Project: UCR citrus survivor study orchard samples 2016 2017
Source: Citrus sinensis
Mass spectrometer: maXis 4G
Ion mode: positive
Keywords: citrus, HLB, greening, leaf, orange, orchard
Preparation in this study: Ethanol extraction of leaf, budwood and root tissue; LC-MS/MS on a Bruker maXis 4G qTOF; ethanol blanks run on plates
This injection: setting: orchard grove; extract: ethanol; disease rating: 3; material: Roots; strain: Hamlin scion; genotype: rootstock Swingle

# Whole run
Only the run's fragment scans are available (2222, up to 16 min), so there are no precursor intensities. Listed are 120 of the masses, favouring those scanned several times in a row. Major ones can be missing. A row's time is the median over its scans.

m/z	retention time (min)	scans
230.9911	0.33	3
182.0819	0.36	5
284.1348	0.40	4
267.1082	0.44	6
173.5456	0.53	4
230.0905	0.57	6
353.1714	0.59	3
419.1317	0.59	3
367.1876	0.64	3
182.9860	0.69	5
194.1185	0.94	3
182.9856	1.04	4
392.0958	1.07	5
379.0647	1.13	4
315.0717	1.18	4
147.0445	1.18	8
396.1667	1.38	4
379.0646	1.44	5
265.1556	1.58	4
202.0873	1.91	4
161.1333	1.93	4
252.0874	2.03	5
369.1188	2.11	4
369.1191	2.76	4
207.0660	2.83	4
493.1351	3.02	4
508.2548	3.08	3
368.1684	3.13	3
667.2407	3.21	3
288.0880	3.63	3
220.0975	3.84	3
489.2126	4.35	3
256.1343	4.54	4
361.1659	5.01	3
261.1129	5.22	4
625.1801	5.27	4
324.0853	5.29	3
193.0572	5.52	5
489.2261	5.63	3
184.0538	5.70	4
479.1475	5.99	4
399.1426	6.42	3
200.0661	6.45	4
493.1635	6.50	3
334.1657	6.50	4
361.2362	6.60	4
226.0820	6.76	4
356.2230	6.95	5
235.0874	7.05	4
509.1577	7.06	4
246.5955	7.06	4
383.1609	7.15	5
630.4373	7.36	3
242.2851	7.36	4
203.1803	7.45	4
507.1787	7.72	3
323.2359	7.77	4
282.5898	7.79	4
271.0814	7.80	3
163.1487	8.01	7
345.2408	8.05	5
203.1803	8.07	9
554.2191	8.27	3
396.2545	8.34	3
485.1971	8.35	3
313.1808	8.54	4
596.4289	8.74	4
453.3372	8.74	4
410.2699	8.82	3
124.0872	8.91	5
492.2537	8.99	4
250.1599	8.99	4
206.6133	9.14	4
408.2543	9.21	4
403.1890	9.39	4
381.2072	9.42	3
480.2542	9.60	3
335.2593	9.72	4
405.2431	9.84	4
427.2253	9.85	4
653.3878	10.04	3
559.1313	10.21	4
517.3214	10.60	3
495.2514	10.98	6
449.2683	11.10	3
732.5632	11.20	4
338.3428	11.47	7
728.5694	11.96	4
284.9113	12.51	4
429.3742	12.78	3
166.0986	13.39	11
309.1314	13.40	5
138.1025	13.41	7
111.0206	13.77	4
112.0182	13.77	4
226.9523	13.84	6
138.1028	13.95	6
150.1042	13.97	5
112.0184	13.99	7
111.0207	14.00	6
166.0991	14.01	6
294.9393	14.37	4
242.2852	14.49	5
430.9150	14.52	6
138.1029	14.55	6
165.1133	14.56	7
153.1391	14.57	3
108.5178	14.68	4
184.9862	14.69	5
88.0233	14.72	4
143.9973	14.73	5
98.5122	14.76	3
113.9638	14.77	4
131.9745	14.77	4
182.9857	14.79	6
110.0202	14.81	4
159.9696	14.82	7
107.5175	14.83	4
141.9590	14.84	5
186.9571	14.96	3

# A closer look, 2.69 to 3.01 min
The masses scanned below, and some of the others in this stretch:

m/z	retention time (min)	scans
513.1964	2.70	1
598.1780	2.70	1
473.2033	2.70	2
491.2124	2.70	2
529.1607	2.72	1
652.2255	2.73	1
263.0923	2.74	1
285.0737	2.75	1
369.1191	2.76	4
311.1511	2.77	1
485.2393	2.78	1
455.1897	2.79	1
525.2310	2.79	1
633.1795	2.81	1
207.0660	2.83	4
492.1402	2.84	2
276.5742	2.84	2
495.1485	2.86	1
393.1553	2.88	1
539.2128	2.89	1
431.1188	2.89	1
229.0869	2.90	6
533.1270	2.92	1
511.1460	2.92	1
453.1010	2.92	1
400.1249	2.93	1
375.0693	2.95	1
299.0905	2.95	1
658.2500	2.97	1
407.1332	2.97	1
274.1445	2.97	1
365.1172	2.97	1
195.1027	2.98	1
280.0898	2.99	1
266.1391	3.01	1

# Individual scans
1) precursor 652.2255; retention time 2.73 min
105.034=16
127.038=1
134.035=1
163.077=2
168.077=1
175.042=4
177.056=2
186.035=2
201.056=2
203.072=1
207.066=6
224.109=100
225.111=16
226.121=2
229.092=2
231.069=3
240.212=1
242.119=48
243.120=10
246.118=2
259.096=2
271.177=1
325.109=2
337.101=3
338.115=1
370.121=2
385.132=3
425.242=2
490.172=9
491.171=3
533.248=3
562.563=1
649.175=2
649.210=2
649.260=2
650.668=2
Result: Fragments: 242.119 C15H16NO2+, 224.109 C15H14NO+, 207.066 C11H11O4+, 105.034 C7H5O+. Best ion formula, uncertain: C30H38NO15+. (p = 0.57)

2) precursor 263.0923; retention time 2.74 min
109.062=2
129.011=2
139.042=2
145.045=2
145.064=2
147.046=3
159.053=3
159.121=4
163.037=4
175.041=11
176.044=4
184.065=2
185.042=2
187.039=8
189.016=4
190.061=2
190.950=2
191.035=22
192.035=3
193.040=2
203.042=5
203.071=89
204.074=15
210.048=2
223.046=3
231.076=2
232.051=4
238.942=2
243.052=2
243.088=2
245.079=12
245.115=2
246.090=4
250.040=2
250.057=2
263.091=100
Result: [M+H]+ of C14H14O5; a weak lead is Khellactone, CC1(C)Oc2ccc3ccc(=O)oc3c2C(O)C1O or something close to it. A better scan would help confirm this. (p = 0.51).
Ranked candidates for C14H14O5 [M+H]+: 0.31 Khellactone, CC1(C)Oc2ccc3ccc(=O)oc3c2C(O)C1O | 0.07 CC1(C)Oc2cc3oc(=O)ccc3cc2C(O)C1O | 0.62 none of these

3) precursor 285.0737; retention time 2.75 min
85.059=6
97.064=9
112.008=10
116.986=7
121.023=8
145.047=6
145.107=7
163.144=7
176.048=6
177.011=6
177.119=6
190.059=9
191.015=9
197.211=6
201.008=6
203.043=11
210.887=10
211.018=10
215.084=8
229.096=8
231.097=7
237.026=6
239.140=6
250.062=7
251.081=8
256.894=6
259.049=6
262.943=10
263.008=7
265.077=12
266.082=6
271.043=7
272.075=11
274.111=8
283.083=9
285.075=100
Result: Elutes with scan 2, and together they fit one molecule, C14H14O5, as [M+H]+ there and [M+Na]+ here. The ion is then C14H14NaO5+.

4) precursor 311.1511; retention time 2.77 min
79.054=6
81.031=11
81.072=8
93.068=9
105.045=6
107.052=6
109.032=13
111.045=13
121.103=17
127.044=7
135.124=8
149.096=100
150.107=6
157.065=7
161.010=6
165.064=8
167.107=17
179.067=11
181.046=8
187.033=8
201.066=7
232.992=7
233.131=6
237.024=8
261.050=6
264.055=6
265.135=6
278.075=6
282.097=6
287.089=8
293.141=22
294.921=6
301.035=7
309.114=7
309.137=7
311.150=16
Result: Likely formula C16H22O6 ([M+H]+, ion C16H23O6+). A better scan would help confirm this. (p = 0.71)

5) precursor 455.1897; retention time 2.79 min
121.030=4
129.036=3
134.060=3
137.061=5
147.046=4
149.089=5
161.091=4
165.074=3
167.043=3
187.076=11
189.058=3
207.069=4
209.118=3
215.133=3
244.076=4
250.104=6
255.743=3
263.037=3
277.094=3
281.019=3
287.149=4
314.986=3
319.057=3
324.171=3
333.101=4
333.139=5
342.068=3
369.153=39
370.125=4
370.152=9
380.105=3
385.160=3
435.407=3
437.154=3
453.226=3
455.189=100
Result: Best ion formula, uncertain: C22H31O10+. A better scan would help confirm this. (p = 0.64)

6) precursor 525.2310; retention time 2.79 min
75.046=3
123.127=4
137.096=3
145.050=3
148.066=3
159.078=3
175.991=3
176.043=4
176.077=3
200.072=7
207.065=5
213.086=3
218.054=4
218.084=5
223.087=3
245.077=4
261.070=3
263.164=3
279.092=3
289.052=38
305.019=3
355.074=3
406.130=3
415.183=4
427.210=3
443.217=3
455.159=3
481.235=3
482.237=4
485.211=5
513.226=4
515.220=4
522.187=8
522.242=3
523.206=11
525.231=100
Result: Best ion formula, uncertain: C24H38NaO11+. A better scan would help confirm this. (p = 0.81)

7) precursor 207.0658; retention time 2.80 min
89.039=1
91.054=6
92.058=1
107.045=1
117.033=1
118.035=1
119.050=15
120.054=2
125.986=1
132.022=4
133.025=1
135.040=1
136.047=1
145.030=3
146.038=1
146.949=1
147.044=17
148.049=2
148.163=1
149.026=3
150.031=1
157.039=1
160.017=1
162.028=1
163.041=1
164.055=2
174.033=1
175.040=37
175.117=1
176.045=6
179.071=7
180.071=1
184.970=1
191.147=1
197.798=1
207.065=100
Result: Ion formula C11H11O4+; adduct and structure open. A better scan would help confirm this. (p = 0.97)

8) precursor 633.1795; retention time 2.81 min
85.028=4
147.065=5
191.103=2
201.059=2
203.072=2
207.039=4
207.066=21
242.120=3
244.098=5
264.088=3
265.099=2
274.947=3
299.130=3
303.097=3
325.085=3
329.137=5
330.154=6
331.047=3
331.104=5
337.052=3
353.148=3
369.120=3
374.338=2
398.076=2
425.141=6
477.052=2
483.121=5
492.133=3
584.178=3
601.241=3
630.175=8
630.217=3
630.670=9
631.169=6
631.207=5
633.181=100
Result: Fragment formulas: 483.121 C23H24NaO10+, 331.104 C14H19O9+, 299.130 C18H19O4+, 207.066 C11H11O4+, 147.065 C6H11O4+, 85.028 C4H5O2+. Best ion formula, uncertain: C28H34NaO15+. (p = 0.69).
Ranked candidates for C28H34O15 [M+Na]+: 0.10 Hesperidin, COc1ccc(C2CC(=O)c3c(O)cc(OC4OC(COC5OC(C)C(O)C(O)C5O)C(O)C(O)C4O)cc3O2)cc1O | 0.90 none of these

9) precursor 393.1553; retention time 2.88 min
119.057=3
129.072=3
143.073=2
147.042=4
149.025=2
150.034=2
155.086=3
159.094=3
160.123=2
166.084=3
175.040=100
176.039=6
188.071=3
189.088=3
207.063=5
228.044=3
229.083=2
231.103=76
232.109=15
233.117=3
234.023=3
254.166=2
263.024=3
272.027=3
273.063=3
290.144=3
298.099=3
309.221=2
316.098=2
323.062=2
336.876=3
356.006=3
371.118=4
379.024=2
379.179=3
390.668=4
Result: Likely formula C20H24O8 ([M+H]+, ion C20H25O8+). (p = 0.88).
Ranked candidates for C20H24O8 [M+H]+: 0.14 CC(C)=CCc1cc2ccc(=O)oc2cc1OC1OC(CO)C(O)C(O)C1O | 0.07 CC(C)=CCc1c(OC2(O)C(CO)OCC(O)C2O)ccc2ccc(=O)oc12 | 0.05 CC(C)=CCc1ccc2oc(=O)c(OC3OC(CO)C(O)C(O)C3O)cc2c1 | 0.04 CC(C)=CCc1c(OC2OC(CO)C(O)C(O)C2O)ccc2ccc(=O)oc12 | 0.70 none of these

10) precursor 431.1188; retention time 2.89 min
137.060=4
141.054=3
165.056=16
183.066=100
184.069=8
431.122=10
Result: Assigned product ions: 183.066 C9H11O4+, 165.056 C9H9O3+. Likely formula C18H22O12 ([M+H]+, ion C18H23O12+). (p = 0.93) Class: Organooxygen compounds.

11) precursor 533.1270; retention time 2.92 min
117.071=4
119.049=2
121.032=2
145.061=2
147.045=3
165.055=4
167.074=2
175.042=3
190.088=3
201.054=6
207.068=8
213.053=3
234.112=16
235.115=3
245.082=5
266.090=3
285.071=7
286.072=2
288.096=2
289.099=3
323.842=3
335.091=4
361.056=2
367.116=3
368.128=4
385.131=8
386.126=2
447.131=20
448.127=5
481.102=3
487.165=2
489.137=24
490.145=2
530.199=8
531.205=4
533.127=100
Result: Assigned product ions: 489.137 C22H26NaO11+, 447.131 C22H23O10+. Best ion formula, uncertain: C23H26NaO13+. (p = 0.82)

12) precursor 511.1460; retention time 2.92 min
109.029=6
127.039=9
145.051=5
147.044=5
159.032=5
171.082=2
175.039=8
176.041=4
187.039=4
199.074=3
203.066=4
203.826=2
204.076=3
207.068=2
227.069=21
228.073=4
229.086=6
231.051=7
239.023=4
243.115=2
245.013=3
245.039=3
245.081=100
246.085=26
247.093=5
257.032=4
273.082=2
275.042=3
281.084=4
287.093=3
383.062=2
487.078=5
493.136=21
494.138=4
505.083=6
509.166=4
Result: Assigned ions: 245.081 C14H13O4+, 227.069 C14H11O3+. Likely formula C23H26O13 ([M+H]+, ion C23H27O13+). (p = 0.93).
Ranked candidates for C23H26O13 [M+H]+: 0.14 CC1(C)Oc2ccc3ccc(=O)oc3c2C(O)C1OC1OC(COC(=O)CC(=O)O)C(O)C(O)C1O (in silico) | 0.86 none of these

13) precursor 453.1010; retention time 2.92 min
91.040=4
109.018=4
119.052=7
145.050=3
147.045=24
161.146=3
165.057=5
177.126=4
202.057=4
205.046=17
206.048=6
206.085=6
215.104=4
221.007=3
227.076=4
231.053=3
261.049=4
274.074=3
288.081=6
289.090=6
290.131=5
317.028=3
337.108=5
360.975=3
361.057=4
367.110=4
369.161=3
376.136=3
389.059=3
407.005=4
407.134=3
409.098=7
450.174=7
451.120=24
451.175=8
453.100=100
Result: Elutes with scan 10, and the two masses fit one molecule, C18H22O12, as [M+H]+ there and [M+Na]+ here. That would make the ion C18H22NaO12+.

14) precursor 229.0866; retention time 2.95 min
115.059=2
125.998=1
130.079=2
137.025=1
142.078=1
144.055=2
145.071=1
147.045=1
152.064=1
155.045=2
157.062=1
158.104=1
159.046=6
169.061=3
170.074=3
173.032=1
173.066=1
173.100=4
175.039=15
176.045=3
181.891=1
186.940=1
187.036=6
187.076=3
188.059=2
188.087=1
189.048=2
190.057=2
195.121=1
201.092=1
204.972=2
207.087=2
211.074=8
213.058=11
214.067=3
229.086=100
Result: Fragments: 211.074 C14H11O2+, 175.039 C10H7O3+. Ion formula C14H13O3+; adduct and structure open.

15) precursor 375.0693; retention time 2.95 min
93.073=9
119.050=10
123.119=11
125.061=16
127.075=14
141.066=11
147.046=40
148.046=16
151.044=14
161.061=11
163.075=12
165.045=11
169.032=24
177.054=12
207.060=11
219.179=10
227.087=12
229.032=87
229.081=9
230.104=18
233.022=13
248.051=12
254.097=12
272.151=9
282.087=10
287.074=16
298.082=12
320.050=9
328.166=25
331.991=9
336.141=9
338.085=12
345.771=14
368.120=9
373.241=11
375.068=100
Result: Best ion formula, uncertain: C16H16NaO9+. A better scan would help confirm this.

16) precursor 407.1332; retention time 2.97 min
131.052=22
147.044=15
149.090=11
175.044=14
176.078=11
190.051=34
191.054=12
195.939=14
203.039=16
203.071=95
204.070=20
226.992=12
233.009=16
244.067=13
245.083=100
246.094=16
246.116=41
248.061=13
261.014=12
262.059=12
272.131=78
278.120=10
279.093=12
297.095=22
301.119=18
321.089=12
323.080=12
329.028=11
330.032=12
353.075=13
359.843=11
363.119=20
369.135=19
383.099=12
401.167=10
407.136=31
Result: Ion formula C20H23O9+; adduct and structure open. A better scan would help confirm this. Much of the strong signal is not assigned to this ion.

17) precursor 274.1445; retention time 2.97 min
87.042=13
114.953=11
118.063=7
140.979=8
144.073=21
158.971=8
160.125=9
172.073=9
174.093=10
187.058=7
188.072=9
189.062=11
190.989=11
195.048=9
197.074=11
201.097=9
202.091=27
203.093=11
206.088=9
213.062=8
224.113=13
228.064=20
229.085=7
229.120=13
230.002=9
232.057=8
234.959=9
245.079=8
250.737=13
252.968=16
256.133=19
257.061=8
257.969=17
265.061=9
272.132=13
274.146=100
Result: Best ion formula, uncertain: C16H20NO3+. A better scan would help confirm this. Much of the strong signal is not assigned to this ion.

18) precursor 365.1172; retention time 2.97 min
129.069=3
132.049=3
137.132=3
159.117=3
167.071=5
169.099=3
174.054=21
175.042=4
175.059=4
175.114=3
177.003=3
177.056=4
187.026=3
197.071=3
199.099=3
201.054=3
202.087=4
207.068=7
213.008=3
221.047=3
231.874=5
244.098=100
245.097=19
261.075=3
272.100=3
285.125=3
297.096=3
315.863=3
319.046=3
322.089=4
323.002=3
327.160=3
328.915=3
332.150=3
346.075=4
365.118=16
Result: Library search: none. Candidate ion formulas, none certain: C17H21N2O5S+, score 0.23.

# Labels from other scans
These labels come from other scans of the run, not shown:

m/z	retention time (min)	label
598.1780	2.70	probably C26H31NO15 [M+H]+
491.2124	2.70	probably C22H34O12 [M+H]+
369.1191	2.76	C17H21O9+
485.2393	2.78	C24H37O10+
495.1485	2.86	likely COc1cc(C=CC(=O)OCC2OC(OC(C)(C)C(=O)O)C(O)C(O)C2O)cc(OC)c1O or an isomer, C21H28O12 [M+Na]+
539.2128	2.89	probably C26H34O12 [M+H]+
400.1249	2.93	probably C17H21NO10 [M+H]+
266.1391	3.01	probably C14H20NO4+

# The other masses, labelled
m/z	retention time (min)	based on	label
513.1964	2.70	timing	probably [M+Na]+ of the molecule that gives 491.2124 (C22H34O12)
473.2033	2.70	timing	probably [M+H-H2O]+ of the molecule that gives 491.2124 (C22H34O12)
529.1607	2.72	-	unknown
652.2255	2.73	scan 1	tentatively C30H38NO15+
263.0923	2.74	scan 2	tentatively Khellactone or an isomer, C14H14O5 [M+H]+
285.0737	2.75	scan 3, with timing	probably [M+Na]+ of the molecule that gives 263.0923 (tentatively Khellactone or an isomer)
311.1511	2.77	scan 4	probably C16H22O6 [M+H]+
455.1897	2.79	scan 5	tentatively C22H31O10+
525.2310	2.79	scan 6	tentatively C24H38NaO11+
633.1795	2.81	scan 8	tentatively C28H34NaO15+
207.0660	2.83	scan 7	probably C11H11O4+
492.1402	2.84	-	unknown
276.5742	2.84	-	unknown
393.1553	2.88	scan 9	probably C20H24O8 [M+H]+
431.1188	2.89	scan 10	probably C18H22O12 [M+H]+
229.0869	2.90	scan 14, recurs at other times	probably C14H13O3+ (perhaps background, or a peak's tail)
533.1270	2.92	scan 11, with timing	probably [M+Na]+ of the molecule that gives 511.1460 (C23H26O13)
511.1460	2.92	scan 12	probably C23H26O13 [M+H]+
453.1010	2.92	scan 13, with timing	probably [M+Na]+ of the molecule that gives 431.1188 (C18H22O12)
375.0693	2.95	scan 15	tentatively C16H16NaO9+
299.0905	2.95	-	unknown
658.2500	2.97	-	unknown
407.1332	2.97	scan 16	probably C20H23O9+ (the spectrum may be mixed)
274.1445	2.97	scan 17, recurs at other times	tentatively C16H20NO3+ (the spectrum may be mixed) (perhaps background, or a peak's tail)
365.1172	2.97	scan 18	unknown
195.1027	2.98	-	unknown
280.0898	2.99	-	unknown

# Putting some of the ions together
- At 2.70 min, 3 masses probably come from one molecule, C22H34O12: 491.2124 [M+H]+, 513.1964 [M+Na]+ and 473.2033 [M+H-H2O]+.
- At 2.74 min, 2 masses probably come from one molecule, tentatively Khellactone or an isomer (C14H14O5): 263.0923 [M+H]+ and 285.0737 [M+Na]+.
- At 2.89 min, 2 masses probably come from one molecule, C18H22O12: 431.1188 [M+H]+ and 453.1010 [M+Na]+.
- At 2.92 min, 2 masses probably come from one molecule, C23H26O13: 511.1460 [M+H]+ and 533.1270 [M+Na]+.